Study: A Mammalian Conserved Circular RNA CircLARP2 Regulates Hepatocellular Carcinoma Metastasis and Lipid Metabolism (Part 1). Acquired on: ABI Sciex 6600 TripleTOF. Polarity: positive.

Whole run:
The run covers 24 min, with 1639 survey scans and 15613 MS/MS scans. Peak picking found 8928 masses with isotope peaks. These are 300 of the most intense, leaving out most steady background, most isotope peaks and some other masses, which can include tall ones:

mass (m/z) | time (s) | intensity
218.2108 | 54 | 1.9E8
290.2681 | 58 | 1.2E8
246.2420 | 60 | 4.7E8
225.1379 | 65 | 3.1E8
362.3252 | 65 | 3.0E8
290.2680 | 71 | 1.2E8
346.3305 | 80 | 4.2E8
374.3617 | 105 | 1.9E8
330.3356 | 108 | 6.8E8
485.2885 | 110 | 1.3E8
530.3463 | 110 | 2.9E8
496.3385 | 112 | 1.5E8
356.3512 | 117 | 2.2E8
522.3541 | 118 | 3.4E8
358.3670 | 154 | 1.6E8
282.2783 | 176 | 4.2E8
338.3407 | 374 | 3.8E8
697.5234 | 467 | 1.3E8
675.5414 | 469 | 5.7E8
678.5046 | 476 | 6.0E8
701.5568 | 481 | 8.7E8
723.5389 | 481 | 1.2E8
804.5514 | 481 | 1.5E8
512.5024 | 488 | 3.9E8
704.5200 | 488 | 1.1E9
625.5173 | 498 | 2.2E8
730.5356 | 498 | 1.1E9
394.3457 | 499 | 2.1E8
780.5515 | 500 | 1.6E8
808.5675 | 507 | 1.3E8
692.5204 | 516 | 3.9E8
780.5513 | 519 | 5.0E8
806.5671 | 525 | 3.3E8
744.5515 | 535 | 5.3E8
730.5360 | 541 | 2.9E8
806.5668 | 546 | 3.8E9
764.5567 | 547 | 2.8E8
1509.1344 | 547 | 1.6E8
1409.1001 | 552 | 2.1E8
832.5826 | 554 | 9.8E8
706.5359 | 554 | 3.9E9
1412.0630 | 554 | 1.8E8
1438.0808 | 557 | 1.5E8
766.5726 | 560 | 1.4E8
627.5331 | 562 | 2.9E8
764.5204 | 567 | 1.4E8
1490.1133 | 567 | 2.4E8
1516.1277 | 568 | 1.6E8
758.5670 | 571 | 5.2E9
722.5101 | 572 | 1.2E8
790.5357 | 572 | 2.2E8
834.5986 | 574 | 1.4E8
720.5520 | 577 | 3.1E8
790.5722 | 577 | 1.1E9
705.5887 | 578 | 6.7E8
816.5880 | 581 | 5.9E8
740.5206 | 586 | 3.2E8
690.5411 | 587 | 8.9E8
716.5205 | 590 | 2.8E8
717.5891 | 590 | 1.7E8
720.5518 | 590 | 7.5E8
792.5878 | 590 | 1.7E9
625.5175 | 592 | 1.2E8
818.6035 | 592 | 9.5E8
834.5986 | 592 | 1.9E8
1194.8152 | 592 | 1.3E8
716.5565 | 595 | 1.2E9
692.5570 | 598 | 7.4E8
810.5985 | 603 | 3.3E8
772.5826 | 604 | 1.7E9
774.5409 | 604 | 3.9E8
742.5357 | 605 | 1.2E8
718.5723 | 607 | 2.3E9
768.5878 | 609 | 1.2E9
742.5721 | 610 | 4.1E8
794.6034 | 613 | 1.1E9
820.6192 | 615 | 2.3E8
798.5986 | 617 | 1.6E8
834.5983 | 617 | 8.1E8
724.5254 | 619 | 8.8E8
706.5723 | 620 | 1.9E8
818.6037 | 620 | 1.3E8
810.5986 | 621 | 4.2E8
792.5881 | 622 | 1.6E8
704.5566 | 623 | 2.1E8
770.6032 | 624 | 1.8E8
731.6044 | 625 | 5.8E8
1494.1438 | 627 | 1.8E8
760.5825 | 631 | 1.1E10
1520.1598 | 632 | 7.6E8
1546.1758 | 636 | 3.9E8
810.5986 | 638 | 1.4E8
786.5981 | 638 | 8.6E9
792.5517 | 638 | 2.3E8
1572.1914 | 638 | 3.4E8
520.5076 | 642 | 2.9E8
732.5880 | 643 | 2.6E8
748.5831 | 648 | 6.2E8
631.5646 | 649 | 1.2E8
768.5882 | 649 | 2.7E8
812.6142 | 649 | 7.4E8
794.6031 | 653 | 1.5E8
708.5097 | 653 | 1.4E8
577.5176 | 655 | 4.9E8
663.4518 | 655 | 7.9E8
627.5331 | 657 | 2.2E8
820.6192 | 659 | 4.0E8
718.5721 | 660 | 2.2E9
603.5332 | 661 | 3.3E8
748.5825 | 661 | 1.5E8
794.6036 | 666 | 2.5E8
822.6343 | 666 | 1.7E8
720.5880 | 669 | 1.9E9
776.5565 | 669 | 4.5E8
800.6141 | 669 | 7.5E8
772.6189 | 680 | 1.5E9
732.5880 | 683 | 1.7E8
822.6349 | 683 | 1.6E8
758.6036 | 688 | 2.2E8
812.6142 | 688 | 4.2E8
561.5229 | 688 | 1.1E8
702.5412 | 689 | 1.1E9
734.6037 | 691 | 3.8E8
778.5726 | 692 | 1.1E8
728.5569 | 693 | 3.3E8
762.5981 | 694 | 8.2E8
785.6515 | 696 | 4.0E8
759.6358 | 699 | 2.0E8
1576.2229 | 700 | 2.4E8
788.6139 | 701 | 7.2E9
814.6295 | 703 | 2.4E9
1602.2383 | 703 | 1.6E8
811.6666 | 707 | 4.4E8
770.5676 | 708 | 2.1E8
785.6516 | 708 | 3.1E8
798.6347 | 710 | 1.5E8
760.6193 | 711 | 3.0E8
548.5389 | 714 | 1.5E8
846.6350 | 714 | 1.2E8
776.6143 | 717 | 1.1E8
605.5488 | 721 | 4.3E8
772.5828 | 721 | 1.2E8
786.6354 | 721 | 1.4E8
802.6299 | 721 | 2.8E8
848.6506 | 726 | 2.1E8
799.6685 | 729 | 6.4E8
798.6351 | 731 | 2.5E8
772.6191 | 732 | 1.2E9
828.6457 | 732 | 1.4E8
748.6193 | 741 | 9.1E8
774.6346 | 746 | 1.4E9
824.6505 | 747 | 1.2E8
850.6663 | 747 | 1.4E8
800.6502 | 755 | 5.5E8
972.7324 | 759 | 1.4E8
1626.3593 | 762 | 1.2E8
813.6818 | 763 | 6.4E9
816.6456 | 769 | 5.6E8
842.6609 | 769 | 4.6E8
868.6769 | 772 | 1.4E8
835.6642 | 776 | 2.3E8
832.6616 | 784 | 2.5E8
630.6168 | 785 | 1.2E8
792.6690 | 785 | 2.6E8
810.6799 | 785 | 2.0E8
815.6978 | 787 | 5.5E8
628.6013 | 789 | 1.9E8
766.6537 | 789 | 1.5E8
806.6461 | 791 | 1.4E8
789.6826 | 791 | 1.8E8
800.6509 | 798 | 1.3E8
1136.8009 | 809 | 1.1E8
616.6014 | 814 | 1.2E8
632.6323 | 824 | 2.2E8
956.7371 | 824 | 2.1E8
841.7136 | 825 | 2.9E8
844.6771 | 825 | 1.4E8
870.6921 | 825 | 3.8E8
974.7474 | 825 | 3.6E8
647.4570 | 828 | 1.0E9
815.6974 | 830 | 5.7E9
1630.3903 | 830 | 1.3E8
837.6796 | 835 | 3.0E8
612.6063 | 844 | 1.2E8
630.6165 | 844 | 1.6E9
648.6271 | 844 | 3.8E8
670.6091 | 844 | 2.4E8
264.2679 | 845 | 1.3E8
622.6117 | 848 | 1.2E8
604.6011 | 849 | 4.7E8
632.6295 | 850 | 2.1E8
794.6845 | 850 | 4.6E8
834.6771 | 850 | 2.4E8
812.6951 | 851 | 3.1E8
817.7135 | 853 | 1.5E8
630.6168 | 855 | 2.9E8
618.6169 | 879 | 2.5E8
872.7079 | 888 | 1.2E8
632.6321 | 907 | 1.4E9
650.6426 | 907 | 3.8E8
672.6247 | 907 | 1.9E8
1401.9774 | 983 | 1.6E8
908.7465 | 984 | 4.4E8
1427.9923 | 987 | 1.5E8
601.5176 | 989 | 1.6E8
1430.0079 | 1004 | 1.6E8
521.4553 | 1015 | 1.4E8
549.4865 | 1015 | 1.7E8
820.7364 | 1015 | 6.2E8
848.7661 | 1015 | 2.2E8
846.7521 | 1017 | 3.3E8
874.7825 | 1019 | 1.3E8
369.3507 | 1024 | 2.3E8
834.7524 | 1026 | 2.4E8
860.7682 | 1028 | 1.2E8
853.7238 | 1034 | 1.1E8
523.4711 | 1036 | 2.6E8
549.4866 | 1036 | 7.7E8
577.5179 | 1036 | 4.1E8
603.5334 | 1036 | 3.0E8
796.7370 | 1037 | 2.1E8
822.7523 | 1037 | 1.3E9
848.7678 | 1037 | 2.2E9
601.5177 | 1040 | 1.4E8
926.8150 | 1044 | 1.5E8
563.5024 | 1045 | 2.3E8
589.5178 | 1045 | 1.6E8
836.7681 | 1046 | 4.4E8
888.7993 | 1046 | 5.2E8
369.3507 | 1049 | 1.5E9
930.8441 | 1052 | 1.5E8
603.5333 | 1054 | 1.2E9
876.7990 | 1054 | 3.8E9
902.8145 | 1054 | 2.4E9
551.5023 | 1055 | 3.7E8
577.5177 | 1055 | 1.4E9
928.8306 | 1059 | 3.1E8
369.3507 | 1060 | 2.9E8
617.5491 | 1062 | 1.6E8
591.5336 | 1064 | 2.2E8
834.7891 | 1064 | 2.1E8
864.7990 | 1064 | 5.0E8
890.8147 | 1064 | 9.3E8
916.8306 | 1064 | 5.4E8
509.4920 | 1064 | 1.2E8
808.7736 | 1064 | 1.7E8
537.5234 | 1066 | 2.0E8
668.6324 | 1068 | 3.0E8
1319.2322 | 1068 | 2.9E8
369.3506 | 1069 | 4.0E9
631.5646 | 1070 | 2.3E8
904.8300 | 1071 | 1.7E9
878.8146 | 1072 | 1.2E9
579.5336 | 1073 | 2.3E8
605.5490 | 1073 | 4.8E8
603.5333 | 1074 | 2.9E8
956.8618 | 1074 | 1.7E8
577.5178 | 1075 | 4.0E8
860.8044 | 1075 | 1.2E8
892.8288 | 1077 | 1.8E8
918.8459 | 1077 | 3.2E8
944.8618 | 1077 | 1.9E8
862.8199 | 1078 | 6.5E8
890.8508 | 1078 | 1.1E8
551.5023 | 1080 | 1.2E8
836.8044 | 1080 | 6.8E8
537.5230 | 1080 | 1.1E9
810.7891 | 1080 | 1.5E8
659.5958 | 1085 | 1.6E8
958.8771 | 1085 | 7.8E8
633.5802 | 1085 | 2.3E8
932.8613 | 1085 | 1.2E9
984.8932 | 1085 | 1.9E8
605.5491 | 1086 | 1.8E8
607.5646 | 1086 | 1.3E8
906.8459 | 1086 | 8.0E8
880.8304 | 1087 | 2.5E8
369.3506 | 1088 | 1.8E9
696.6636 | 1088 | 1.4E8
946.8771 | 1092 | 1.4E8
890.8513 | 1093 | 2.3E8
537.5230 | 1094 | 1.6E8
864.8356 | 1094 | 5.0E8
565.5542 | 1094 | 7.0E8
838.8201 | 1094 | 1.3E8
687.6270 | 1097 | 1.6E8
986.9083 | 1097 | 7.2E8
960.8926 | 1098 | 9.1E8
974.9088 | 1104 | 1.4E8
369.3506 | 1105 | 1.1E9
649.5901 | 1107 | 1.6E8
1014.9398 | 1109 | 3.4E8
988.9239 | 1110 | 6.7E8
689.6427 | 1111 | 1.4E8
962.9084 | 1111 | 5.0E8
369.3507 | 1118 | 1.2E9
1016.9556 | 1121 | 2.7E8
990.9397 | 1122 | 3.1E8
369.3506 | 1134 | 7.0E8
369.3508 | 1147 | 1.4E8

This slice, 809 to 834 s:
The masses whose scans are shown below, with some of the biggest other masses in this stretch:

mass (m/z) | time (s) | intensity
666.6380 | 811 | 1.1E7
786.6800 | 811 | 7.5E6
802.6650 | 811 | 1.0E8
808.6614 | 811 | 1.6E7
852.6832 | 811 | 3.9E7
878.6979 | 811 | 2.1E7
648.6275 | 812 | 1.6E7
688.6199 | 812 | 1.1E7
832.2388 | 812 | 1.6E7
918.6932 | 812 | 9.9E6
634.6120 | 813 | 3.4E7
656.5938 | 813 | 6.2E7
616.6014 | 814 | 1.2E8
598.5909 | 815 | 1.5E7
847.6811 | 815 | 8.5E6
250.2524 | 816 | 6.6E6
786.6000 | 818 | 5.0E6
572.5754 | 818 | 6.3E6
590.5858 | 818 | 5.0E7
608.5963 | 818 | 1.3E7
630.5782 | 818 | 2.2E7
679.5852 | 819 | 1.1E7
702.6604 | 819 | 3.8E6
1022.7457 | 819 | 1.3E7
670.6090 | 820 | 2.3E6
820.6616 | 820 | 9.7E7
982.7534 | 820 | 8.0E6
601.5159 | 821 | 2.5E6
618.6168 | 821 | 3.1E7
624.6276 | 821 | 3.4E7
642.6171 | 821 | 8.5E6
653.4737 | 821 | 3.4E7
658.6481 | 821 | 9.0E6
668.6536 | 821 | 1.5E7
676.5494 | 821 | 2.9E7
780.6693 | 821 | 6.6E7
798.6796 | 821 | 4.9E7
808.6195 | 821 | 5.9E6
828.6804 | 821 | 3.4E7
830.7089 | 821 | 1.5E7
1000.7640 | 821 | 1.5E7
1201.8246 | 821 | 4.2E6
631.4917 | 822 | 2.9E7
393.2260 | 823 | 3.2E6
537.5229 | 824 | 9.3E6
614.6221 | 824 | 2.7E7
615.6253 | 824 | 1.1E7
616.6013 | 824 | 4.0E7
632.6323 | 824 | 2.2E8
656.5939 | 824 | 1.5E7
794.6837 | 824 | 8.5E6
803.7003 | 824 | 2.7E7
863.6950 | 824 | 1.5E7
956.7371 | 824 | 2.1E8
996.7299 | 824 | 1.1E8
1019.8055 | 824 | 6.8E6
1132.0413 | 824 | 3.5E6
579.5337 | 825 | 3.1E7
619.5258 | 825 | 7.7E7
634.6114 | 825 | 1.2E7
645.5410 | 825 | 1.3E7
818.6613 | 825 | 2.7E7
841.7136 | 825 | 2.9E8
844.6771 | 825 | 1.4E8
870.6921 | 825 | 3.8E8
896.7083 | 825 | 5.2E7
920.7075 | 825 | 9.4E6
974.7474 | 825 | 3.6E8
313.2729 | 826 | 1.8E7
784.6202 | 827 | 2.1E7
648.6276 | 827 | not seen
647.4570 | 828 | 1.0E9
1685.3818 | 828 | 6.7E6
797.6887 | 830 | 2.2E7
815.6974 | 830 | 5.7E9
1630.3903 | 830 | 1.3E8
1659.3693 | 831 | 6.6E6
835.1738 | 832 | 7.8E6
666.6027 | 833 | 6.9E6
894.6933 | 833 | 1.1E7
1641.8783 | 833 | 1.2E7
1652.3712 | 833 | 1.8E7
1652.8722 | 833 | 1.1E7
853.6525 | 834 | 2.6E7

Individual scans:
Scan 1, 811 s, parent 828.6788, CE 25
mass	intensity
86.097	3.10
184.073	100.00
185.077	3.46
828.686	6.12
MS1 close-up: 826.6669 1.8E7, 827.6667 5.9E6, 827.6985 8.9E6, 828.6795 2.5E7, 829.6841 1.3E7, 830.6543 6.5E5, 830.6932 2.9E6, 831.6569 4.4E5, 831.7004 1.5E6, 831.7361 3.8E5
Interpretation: Ion C48H95NO7P+, likely [M+H]+ of C48H94NO7P; structure open. Confidence 0.85.
Assigned peaks:
  184.073 C5H15NO4P+
  828.686 C48H95NO7P+ precursor

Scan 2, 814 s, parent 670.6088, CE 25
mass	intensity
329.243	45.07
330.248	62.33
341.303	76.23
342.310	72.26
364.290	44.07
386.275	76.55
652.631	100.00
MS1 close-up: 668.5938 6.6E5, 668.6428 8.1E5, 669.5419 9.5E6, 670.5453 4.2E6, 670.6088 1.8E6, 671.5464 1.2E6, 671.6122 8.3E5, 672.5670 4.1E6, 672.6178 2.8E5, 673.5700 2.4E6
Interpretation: The ion is C42H81NNaO3+. This ion alone may not settle the call. The spectrum may be mixed.

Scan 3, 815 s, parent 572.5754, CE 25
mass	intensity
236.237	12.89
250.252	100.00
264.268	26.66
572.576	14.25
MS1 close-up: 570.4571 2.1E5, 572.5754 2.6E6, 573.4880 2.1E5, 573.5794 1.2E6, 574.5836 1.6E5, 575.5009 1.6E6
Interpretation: Likely the lipid Cer 39:1;O2 (C39H77NO3, [M+H-2H2O]+). Confidence 0.71.
Assigned peaks:
  236.237 C16H30N+
  250.252 C17H32N+
  264.268 C18H34N+
  572.576 C39H74NO+ precursor

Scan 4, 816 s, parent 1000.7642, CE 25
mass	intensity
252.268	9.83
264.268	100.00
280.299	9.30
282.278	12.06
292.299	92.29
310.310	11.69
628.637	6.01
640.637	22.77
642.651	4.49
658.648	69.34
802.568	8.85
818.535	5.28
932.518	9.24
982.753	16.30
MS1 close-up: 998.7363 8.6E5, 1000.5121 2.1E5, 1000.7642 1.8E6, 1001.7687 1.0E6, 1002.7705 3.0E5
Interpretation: Ion C56H106NO13+, likely [M+H]+ of C56H105NO13; structure open. Confidence 0.98. Likely class: Sphingolipids.
Assigned peaks:
  252.268 C17H34N+
  264.268 C18H34N+
  282.278 C18H36NO+
  310.310 C20H40NO+
  658.648 C44H84NO2+
  802.568 C43H80NO12+
  982.753 C56H104NO12+ loss of H2O

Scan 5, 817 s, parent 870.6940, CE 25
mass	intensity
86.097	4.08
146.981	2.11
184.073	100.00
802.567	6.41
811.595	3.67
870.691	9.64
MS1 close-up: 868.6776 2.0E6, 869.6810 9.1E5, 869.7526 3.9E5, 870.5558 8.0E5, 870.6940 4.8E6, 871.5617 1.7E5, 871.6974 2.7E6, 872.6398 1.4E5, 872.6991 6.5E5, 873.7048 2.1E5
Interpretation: Ion C50H97NO8P+, likely [M+H]+ of C50H96NO8P; structure open. Confidence 0.96. Likely class: Glycerophospholipids.
Assigned peaks:
  86.097 C5H12N+
  184.073 C5H15NO4P+
  870.691 C50H97NO8P+ precursor

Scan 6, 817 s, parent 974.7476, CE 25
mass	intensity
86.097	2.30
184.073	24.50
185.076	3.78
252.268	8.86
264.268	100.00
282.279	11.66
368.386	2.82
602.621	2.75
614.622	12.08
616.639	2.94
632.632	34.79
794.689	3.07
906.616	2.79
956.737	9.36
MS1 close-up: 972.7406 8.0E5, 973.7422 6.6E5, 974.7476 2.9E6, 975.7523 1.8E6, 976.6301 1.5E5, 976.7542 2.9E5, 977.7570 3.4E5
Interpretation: Ion C54H104NO13+, likely [M+H]+ of C54H103NO13; structure open. Confidence 0.97. Likely class: Sphingolipids.
Assigned peaks:
  252.268 C17H34N+
  264.268 C18H34N+
  282.279 C18H36NO+
  614.622 C42H80NO+

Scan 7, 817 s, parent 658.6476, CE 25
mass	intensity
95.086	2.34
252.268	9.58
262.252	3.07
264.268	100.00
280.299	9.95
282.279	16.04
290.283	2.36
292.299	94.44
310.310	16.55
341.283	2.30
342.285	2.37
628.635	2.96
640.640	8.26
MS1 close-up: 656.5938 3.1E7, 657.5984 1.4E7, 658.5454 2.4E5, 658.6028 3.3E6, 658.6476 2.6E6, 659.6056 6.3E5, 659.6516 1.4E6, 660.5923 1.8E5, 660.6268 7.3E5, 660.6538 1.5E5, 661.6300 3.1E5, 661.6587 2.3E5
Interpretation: Comes out with scan 4, which has this ion among its fragments, so it may be a piece broken off in the ion source. Going by this scan only: Ion C44H84NO2+, likely [M+H-H2O]+ of C44H85NO3; structure open. Confidence 0.99. Likely class: Sphingolipids.
Assigned peaks:
  252.268 C17H34N+
  264.268 C18H34N+
  282.279 C18H36NO+
  310.310 C20H40NO+
  640.640 C44H82NO+ loss of H2O

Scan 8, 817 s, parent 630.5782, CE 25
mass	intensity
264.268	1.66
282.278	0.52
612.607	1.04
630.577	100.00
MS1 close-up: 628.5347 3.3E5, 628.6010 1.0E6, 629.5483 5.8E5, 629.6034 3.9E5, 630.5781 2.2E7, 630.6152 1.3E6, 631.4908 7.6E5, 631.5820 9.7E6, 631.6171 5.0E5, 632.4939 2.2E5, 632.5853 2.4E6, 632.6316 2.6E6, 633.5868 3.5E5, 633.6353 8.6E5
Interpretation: The ion is C39H77NNaO3+. This ion alone may not settle the call.

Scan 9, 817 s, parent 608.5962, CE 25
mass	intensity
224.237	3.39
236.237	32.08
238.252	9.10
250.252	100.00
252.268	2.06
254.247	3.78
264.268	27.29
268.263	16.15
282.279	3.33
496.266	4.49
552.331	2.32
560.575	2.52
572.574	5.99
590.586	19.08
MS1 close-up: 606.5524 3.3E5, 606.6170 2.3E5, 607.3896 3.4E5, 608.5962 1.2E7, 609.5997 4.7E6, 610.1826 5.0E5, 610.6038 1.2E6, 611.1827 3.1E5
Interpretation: Elutes with scan 3, and together they fit one molecule, C39H77NO3, as [M+H-2H2O]+ there and [M+H]+ here. The ion is then C39H78NO3+.
Assigned peaks:
  236.237 C16H30N+
  238.252 C16H32N+
  250.252 C17H32N+
  264.268 C18H34N+
  268.263 C17H34NO+
  590.586 C39H76NO2+ loss of H2O

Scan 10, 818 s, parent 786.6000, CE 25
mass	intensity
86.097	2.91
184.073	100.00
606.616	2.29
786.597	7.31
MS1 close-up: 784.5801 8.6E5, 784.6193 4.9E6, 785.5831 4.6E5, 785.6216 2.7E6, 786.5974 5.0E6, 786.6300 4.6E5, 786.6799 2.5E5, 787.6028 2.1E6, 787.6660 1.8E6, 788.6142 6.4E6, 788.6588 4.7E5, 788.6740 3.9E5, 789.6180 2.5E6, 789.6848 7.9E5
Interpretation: The ion is C44H85NO8P+. Confidence 1.00. Likely class: Glycerophospholipids.
Assigned peaks:
  184.073 C5H15NO4P+
  786.597 C44H85NO8P+ precursor

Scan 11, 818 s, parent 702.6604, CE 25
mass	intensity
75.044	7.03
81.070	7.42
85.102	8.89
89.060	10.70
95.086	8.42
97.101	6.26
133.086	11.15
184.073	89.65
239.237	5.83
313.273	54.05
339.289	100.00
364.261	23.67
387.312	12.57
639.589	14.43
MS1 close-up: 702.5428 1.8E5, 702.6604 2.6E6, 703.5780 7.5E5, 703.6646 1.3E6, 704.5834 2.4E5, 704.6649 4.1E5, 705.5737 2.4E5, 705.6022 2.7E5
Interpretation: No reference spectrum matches. No formula scored well. By mass alone: 133.086 C6H13O3+, 97.101 C7H13+, 95.086 C7H11+, 89.060 C4H9O2+, 85.102 C6H13+, 81.070 C6H9+, 75.044 C3H7O2+.

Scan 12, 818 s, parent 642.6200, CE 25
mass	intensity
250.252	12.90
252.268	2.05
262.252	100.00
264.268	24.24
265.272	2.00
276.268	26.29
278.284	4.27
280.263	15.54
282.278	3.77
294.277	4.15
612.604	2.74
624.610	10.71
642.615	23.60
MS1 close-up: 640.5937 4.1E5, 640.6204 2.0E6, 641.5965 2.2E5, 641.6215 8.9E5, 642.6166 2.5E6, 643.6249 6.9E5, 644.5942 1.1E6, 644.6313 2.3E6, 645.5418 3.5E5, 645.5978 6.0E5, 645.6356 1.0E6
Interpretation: A weak lead: Cer 43:3;O2, C43H81NO3, [M+H-H2O]+. Confidence 0.59.
Assigned peaks:
  250.252 C17H32N+
  262.252 C18H32N+
  264.268 C18H34N+
  276.268 C19H34N+
  278.284 C19H36N+
  280.263 C18H34NO+
  624.610 C43H78NO+ loss of H2O
  642.615 C43H80NO2+ precursor

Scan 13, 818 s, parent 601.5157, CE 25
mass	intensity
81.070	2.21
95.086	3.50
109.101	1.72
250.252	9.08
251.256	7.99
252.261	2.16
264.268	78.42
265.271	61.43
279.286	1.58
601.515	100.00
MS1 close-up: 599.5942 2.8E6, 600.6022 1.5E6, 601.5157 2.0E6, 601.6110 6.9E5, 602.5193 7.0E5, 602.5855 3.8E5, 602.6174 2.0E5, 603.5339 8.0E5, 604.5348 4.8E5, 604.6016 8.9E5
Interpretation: The ion is C37H70NaO4+. This ion alone may not settle the call. Much of the strong signal is not assigned to this ion.

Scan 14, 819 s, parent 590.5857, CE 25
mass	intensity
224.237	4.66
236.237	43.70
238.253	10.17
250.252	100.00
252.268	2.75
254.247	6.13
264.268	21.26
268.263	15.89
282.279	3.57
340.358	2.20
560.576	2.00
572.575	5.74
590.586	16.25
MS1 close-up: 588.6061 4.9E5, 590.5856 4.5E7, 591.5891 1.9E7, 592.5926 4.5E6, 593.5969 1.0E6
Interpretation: Elutes with scan 3, and the two masses fit one molecule, C39H77NO3, as [M+H-2H2O]+ there and [M+H-H2O]+ here. That would make the ion C39H76NO2+.
Assigned peaks:
  224.237 C15H30N+
  236.237 C16H30N+
  238.253 C16H32N+
  250.252 C17H32N+
  254.247 C16H32NO+
  264.268 C18H34N+
  268.263 C17H34NO+
  590.586 C39H76NO2+ precursor

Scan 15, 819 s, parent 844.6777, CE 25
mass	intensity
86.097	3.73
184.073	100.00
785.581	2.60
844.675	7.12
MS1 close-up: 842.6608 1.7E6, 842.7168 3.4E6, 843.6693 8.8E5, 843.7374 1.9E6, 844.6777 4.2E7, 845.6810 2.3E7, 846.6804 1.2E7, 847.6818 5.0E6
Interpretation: phosphatidylcholine; PC 40:1; C48H94NO8P; [M+H]+.
Assigned peaks:
  184.073 C5H15NO4P+
  844.675 C48H95NO8P+ precursor

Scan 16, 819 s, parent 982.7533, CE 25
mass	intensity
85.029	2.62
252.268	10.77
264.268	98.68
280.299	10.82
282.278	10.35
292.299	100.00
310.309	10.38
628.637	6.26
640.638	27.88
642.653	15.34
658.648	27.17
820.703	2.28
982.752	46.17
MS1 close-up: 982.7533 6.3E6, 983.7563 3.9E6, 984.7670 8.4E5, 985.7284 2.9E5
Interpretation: Appears at about the same time as scan 4, and the two masses fit one molecule, C56H105NO13, as [M+H]+ there and [M+H-H2O]+ here. The ion is then C56H104NO12+.
Assigned peaks:
  252.268 C17H34N+
  264.268 C18H34N+
  280.299 C19H38N+
  642.653 C44H84NO+
  658.648 C44H84NO2+
  982.752 C56H104NO12+ precursor

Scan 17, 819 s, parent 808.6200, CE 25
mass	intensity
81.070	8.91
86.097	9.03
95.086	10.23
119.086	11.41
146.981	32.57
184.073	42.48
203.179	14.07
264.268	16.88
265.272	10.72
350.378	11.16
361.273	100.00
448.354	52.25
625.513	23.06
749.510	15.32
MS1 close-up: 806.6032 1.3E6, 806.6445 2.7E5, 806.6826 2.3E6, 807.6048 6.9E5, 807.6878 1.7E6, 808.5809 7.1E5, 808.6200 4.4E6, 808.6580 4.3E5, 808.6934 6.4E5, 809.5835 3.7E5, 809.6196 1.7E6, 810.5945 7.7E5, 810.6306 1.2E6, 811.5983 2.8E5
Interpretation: Likely the lipid PE O-42:5 (C47H86NO7P, [M+H]+). Confidence 0.89.
Assigned peaks:
  81.070 C6H9+
  86.097 C5H12N+
  95.086 C7H11+
  119.086 C9H11+
  184.073 C5H15NO4P+
  203.179 C15H23+
  264.268 C18H34N+
  350.378 C24H48N+
  361.273 C23H37O3+
  448.354 C24H51NO4P+

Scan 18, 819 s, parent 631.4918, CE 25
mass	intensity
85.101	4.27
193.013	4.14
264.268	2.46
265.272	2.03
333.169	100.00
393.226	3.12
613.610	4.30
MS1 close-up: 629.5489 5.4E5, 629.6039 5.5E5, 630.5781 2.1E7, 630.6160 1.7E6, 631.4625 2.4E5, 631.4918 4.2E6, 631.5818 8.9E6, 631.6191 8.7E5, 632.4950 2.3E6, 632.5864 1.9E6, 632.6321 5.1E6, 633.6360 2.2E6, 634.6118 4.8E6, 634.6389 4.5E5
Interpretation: The ion is C39H67O6+. The spectrum may be mixed.

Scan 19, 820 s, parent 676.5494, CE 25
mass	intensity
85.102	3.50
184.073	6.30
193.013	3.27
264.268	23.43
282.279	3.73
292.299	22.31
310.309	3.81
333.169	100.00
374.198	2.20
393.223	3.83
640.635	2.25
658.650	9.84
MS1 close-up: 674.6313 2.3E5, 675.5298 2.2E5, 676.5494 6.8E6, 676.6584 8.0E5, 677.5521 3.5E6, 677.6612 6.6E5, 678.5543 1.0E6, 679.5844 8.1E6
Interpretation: The ion is C41H74NO6+.

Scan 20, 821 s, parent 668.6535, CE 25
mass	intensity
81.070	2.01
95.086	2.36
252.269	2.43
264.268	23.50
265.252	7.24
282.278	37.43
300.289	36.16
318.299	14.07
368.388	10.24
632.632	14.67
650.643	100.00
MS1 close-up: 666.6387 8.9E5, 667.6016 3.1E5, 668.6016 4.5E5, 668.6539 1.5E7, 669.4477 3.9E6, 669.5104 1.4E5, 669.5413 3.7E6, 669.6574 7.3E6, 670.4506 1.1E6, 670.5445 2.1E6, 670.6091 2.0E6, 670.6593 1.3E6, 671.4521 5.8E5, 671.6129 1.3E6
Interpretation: The ion is C42H86NO4+. Confidence 1.00. Likely class: Sphingolipids.
Assigned peaks:
  264.268 C18H34N+
  265.252 C18H33O+
  282.278 C18H36NO+
  300.289 C18H38NO2+
  368.388 C24H50NO+
  632.632 C42H82NO2+ loss of 2 H2O

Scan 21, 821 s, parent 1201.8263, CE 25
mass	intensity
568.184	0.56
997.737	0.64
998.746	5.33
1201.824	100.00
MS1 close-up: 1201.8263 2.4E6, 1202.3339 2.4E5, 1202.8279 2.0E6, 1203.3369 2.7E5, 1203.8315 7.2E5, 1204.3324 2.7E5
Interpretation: Tentative composition C62H118N2NaO18+. This ion alone may not settle the call. Confidence 0.69.
Assigned peaks:
  997.737 C60H101O11+
  998.746 C54H105NNaO13+
  1201.824 C62H118N2NaO18+ precursor

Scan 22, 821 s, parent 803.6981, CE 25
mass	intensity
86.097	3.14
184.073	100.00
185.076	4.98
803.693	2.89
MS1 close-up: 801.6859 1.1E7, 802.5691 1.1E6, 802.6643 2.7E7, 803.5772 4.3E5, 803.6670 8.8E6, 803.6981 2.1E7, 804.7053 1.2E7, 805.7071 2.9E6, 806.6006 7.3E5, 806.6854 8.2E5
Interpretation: Ion C46H96N2O6P+, likely [M+H]+ of C46H95N2O6P; structure open. Confidence 0.98. Likely class: Sphingolipids.
Assigned peaks:
  184.073 C5H15NO4P+
  803.693 C46H96N2O6P+ precursor

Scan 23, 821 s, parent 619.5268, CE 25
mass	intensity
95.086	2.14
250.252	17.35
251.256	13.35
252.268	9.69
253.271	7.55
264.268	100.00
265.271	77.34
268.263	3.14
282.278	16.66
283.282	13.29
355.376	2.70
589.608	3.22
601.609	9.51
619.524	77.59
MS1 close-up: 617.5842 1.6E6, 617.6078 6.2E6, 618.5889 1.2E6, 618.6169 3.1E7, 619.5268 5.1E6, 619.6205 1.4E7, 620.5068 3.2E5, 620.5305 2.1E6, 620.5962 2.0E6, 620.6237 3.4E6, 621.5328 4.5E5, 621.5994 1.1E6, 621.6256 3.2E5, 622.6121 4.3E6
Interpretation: Tentative composition C37H72NaO5+. This ion alone may not settle the call. Much of the strong signal is not assigned to this ion. The spectrum may be mixed.

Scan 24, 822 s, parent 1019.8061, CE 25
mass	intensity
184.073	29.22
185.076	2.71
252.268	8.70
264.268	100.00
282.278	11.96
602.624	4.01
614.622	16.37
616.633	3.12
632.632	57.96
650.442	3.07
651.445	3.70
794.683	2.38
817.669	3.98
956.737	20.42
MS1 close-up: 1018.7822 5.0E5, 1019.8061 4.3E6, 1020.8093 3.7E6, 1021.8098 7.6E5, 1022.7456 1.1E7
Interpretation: Ion C56H111N2O13+, likely [M+NH4]+ of C56H107NO13; structure open. Confidence 0.99. Likely class: Sphingolipids.
Assigned peaks:
  252.268 C17H34N+
  264.268 C18H34N+
  282.278 C18H36NO+
  602.624 C41H80NO+
  614.622 C42H80NO+
  956.737 C54H102NO12+
Possible structures for C56H107NO13 [M+NH4]+ (probability):
  CCCCCCCCCCCCCC=CC(O)C(COC1OC(COC2OC(CO)C(O)C(O)C2O)C(O)C(O)C1O)NC(=O)CCCCCCCCCCCCCCCCCCCCCCCCC: 0.13
  CCCCCCCCCCCCCC=CC(O)C(COC1OC(CO)C(O)C(OC2OC(CO)C(O)C(O)C2O)C1O)NC(=O)CCCCCCCCCCCCCCCCCCCCCCCCC: 0.11
  CCCCCCCCCCCCCC=CC(O)C(COC1OC(CO)C(O)C(O)C1OC1OC(CO)C(O)C(O)C1O)NC(=O)CCCCCCCCCCCCCCCCCCCCCCCCC: 0.08
  other: 0.68

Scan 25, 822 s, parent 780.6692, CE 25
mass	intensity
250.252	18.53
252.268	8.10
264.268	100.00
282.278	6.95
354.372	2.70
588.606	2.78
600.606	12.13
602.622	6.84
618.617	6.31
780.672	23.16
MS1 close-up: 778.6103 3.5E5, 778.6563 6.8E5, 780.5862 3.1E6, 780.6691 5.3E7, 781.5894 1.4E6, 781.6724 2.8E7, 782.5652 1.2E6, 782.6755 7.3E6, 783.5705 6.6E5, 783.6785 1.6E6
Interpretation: Ion C47H90NO7+, likely [M+H-H2O]+ of C47H91NO8; structure open. Confidence 0.99. Likely class: Sphingolipids.
Assigned peaks:
  250.252 C17H32N+
  252.268 C17H34N+
  264.268 C18H34N+
  282.278 C18H36NO+
  602.622 C41H80NO+
  618.617 C41H80NO2+
  780.672 C47H90NO7+ precursor

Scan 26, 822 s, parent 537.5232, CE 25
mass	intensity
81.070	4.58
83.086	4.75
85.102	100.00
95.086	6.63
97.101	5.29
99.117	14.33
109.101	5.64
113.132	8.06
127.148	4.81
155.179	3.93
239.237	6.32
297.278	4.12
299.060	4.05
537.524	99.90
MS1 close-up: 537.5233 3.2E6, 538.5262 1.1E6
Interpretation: Ion C35H69O3+; neutral C35H68O3, RDBE 2; structure open.
Assigned peaks:
  81.070 C6H9+
  83.086 C6H11+
  85.102 C6H13+
  95.086 C7H11+
  97.101 C7H13+
  99.117 C7H15+
  109.101 C8H13+
  113.132 C8H17+
  127.148 C9H19+
  239.237 C16H31O+
  297.278 C19H37O2+
  537.524 C35H69O3+ precursor

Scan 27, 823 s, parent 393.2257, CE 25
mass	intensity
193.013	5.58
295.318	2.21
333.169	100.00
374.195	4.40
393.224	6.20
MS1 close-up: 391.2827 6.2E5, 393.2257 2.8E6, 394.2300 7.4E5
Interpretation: Ion C22H33O6+, likely [M+H]+ of C22H32O6; structure open.

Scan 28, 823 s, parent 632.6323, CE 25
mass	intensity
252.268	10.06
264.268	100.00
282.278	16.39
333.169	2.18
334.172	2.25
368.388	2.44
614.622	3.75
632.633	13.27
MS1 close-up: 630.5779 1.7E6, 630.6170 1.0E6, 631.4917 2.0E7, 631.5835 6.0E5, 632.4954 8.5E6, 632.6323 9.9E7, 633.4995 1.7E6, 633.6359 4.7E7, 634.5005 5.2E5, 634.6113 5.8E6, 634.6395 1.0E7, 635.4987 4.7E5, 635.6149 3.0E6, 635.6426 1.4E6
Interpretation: The ion is C42H82NO2+. Confidence 1.00. Likely class: Sphingolipids.
Assigned peaks:
  252.268 C17H34N+
  264.268 C18H34N+
  282.278 C18H36NO+
  632.633 C42H82NO2+ precursor

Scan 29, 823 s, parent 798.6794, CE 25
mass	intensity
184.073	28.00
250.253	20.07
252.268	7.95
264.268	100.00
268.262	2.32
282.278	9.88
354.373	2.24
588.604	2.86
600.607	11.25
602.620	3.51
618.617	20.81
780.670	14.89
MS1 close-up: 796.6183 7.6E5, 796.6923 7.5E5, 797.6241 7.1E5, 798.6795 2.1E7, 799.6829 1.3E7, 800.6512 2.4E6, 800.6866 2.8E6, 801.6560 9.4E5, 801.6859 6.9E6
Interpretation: Elutes with scan 25, and the two masses fit one molecule, C47H91NO8, as [M+H-H2O]+ there and [M+H]+ here. Level 3: HexCer 18:1;O2/23:0 | C47H91NO8 | [M+H]+.
Assigned peaks:
  250.253 C17H32N+
  252.268 C17H34N+
  264.268 C18H34N+
  282.278 C18H36NO+
  600.607 C41H78NO+
  780.670 C47H90NO7+ loss of H2O

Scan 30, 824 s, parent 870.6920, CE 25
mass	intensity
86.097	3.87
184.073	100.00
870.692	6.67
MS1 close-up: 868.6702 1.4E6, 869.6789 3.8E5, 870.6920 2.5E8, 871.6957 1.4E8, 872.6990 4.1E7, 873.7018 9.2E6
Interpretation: Ion C50H97NO8P+, likely [M+H]+ of C50H96NO8P; structure open. Confidence 0.98. Likely class: Glycerophospholipids.
Assigned peaks:
  184.073 C5H15NO4P+
  870.692 C50H97NO8P+ precursor

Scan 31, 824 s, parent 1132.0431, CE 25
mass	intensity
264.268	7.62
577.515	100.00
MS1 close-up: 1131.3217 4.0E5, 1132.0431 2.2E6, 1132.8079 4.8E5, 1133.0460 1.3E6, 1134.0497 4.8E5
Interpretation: Tentative composition C70H140NaO8+. This ion alone may not settle the call. Much of the strong signal is not assigned to this ion.

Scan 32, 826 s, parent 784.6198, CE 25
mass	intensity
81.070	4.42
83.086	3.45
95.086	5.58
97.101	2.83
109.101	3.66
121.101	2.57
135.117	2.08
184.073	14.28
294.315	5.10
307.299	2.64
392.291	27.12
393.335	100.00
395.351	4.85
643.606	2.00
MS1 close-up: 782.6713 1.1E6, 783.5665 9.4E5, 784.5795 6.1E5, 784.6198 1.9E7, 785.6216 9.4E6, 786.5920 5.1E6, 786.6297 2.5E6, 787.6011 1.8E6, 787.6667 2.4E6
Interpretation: The ion is C45H87NO7P+.

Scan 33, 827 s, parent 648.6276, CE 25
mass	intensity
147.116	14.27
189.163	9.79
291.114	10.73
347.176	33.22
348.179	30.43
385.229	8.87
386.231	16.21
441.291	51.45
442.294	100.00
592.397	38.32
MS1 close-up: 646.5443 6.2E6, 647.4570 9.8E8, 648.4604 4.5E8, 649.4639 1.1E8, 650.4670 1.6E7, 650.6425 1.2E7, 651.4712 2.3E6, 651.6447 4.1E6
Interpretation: The ion is C42H82NO3+. This scan alone may not settle the call.

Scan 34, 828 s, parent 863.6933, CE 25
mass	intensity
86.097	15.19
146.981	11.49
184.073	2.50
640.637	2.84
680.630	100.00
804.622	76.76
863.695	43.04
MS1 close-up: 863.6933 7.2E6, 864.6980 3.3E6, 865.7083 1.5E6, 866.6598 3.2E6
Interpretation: The ion is C49H97N2NaO6P+.

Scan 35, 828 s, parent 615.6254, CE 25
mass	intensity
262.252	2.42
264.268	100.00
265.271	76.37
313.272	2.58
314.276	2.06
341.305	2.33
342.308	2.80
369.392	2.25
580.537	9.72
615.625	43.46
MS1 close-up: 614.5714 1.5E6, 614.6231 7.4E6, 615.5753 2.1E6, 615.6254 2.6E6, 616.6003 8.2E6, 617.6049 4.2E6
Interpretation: Likely the lipid Cer 42:1;O2 (C42H83NO3, [M+H-2H2O]+). What was isolated is the M+1 isotope of that ion. Confidence 0.82.

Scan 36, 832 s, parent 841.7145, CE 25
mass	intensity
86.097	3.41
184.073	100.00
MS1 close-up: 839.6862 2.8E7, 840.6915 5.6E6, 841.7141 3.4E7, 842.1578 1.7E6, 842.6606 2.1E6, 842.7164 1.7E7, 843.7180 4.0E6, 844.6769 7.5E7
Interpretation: [M+H]+ of SM 44:2;O2, C49H97N2O6P. Confidence 0.97.
Assigned peaks:
  184.073 C5H15NO4P+

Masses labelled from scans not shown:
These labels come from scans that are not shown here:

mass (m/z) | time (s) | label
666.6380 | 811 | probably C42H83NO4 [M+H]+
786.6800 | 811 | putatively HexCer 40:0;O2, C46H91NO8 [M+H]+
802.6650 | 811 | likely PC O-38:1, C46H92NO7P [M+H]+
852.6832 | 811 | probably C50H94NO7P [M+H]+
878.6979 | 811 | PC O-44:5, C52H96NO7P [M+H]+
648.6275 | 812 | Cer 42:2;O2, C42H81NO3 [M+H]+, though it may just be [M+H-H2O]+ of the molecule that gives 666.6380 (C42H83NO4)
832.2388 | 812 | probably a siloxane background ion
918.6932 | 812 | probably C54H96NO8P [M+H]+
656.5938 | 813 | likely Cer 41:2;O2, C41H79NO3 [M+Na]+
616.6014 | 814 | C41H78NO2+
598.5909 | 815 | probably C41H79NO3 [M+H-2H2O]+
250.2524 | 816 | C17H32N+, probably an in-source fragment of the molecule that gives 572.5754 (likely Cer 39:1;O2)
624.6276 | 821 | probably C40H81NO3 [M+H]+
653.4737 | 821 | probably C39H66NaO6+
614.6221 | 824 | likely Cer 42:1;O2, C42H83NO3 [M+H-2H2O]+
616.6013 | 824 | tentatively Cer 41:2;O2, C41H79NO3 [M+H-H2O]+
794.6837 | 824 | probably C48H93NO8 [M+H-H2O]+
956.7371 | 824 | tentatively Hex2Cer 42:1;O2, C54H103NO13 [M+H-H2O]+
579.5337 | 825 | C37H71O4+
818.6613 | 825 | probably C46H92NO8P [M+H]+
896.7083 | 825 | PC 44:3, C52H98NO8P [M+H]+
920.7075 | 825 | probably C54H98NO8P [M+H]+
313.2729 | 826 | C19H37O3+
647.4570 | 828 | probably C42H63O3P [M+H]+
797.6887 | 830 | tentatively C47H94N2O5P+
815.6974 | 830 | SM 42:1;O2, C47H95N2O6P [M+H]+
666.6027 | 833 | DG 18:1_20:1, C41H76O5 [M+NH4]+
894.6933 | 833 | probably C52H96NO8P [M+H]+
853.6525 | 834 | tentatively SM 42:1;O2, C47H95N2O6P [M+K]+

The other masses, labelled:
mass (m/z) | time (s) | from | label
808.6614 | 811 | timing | probably [M+Na]+ of the molecule that gives 786.6800 (putatively HexCer 40:0;O2)
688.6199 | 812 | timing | probably [M+Na]+ of the molecule that gives 666.6380 (C42H83NO4)
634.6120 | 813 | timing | probably [M+H]+ of the molecule that gives 656.5938 (likely Cer 41:2;O2)
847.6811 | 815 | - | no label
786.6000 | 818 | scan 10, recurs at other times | C44H85NO8P+ (perhaps background, or a peak's tail)
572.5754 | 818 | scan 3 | likely Cer 39:1;O2, C39H77NO3 [M+H-2H2O]+
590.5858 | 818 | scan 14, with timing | probably [M+H-H2O]+ of the molecule that gives 572.5754 (likely Cer 39:1;O2)
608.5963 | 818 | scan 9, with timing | probably [M+H]+ of the molecule that gives 572.5754 (likely Cer 39:1;O2)
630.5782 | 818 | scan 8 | probably C39H77NNaO3+
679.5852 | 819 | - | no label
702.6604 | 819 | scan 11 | no label
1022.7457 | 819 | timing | probably [M+Na]+ of the molecule that gives 1000.7640 (C56H105NO13)
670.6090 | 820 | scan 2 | probably C42H81NNaO3+ (the spectrum may be mixed)
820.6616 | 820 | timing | probably [M+Na]+ of the molecule that gives 798.6796 (HexCer 18:1;O2/23:0)
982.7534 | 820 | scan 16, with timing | probably [M+H-H2O]+ of the molecule that gives 1000.7640 (C56H105NO13)
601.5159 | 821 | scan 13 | probably C37H70NaO4+ (the spectrum may be mixed)
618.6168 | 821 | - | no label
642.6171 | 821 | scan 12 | tentatively Cer 43:3;O2, C43H81NO3 [M+H-H2O]+
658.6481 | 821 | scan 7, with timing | C44H84NO2+, probably an in-source fragment of the molecule that gives 1000.7640 (C56H105NO13)
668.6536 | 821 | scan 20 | C42H86NO4+
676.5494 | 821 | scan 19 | probably C41H74NO6+
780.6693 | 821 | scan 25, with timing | probably [M+H-H2O]+ of the molecule that gives 798.6796 (HexCer 18:1;O2/23:0)
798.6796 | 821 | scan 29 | HexCer 18:1;O2/23:0, C47H91NO8 [M+H]+
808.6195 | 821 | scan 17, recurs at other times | likely PE O-42:5, C47H86NO7P [M+H]+ (perhaps background, or a peak's tail)
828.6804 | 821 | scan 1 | probably C48H94NO7P [M+H]+
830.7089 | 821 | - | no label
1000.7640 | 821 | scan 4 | probably C56H105NO13 [M+H]+
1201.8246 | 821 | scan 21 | tentatively C62H118N2NaO18+
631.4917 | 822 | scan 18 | probably C39H67O6+ (the spectrum may be mixed)
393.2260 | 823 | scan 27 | probably C22H32O6 [M+H]+
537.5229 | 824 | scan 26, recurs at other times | C35H69O3+ (perhaps background, or a peak's tail)
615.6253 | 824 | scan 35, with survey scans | probably an isotope peak of 614.6221
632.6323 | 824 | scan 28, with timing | probably [M+H-H2O]+ of the molecule that gives 614.6221 (likely Cer 42:1;O2)
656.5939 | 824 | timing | probably [M+Na]+ of the molecule that gives 616.6013 (tentatively Cer 41:2;O2)
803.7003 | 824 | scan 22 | probably C46H95N2O6P [M+H]+
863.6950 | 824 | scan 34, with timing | probably [M+Na]+ of the molecule that gives 841.7136 (SM 44:2;O2)
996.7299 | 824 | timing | probably [M+Na]+ of the molecule that gives 956.7371 (tentatively Hex2Cer 42:1;O2)
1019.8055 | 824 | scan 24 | probably C56H107NO13 [M+NH4]+
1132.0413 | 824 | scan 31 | tentatively C70H140NaO8+ (the spectrum may be mixed)
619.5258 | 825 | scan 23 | tentatively C37H72NaO5+ (the spectrum may be mixed)
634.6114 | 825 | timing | probably [M+H]+ of the molecule that gives 616.6013 (tentatively Cer 41:2;O2)
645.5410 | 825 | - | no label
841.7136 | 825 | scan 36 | SM 44:2;O2, C49H97N2O6P [M+H]+
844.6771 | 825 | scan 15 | PC 40:1, C48H94NO8P [M+H]+
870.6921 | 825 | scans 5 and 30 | probably C50H96NO8P [M+H]+
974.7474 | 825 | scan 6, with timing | probably [M+H]+ of the molecule that gives 956.7371 (tentatively Hex2Cer 42:1;O2)
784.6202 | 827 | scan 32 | probably C45H87NO7P+
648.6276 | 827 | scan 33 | probably C42H82NO3+ (not in the survey scan, so doubtful)
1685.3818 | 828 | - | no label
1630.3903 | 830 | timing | probably [2M+H]+ of the molecule that gives 815.6974 (SM 42:1;O2)
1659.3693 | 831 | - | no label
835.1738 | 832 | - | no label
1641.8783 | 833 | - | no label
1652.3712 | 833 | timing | probably [2M+Na]+ of the molecule that gives 853.6525 (tentatively SM 42:1;O2)
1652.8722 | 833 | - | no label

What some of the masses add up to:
- At 811 s, 2 masses probably come from one molecule, putatively HexCer 40:0;O2 (C46H91NO8): 786.6800 [M+H]+ and 808.6614 [M+Na]+.
- At 811 s, 2 masses probably come from one molecule, C42H83NO4: 666.6380 [M+H]+ and 688.6199 [M+Na]+.
- At 813 s, 2 masses probably come from one molecule, likely Cer 41:2;O2 (C41H79NO3): 656.5938 [M+Na]+ and 634.6120 [M+H]+.
- At 818 s, 4 masses probably come from one molecule, likely Cer 39:1;O2 (C39H77NO3): 572.5754 [M+H-2H2O]+, 608.5963 [M+H]+, 590.5858 [M+H-H2O]+ and 250.2524 fragment.
- At 821 s, 3 masses probably come from one molecule, HexCer 18:1;O2/23:0 (C47H91NO8): 798.6796 [M+H]+, 820.6616 [M+Na]+ and 780.6693 [M+H-H2O]+.
- At 821 s, 4 masses probably come from one molecule, C56H105NO13: 1000.7640 [M+H]+, 1022.7457 [M+Na]+, 982.7534 [M+H-H2O]+ and 658.6481 fragment.
- At 824 s, 2 masses probably come from one molecule, likely Cer 42:1;O2 (C42H83NO3): 614.6221 [M+H-2H2O]+ and 632.6323 [M+H-H2O]+.
- At 824 s, 3 masses probably come from one molecule, tentatively Hex2Cer 42:1;O2 (C54H103NO13): 956.7371 [M+H-H2O]+, 974.7474 [M+H]+ and 996.7299 [M+Na]+.
- At 824 s, 3 masses probably come from one molecule, tentatively Cer 41:2;O2 (C41H79NO3): 616.6013 [M+H-H2O]+, 634.6114 [M+H]+ and 656.5939 [M+Na]+.
- At 825 s, 2 masses probably come from one molecule, SM 44:2;O2 (C49H97N2O6P): 841.7136 [M+H]+ and 863.6950 [M+Na]+.
- At 830 s, 2 masses probably come from one molecule, SM 42:1;O2 (C47H95N2O6P): 815.6974 [M+H]+ and 1630.3903 [2M+H]+.
- At 834 s, 2 masses probably come from one molecule, tentatively SM 42:1;O2 (C47H95N2O6P): 853.6525 [M+K]+ and 1652.3712 [2M+Na]+.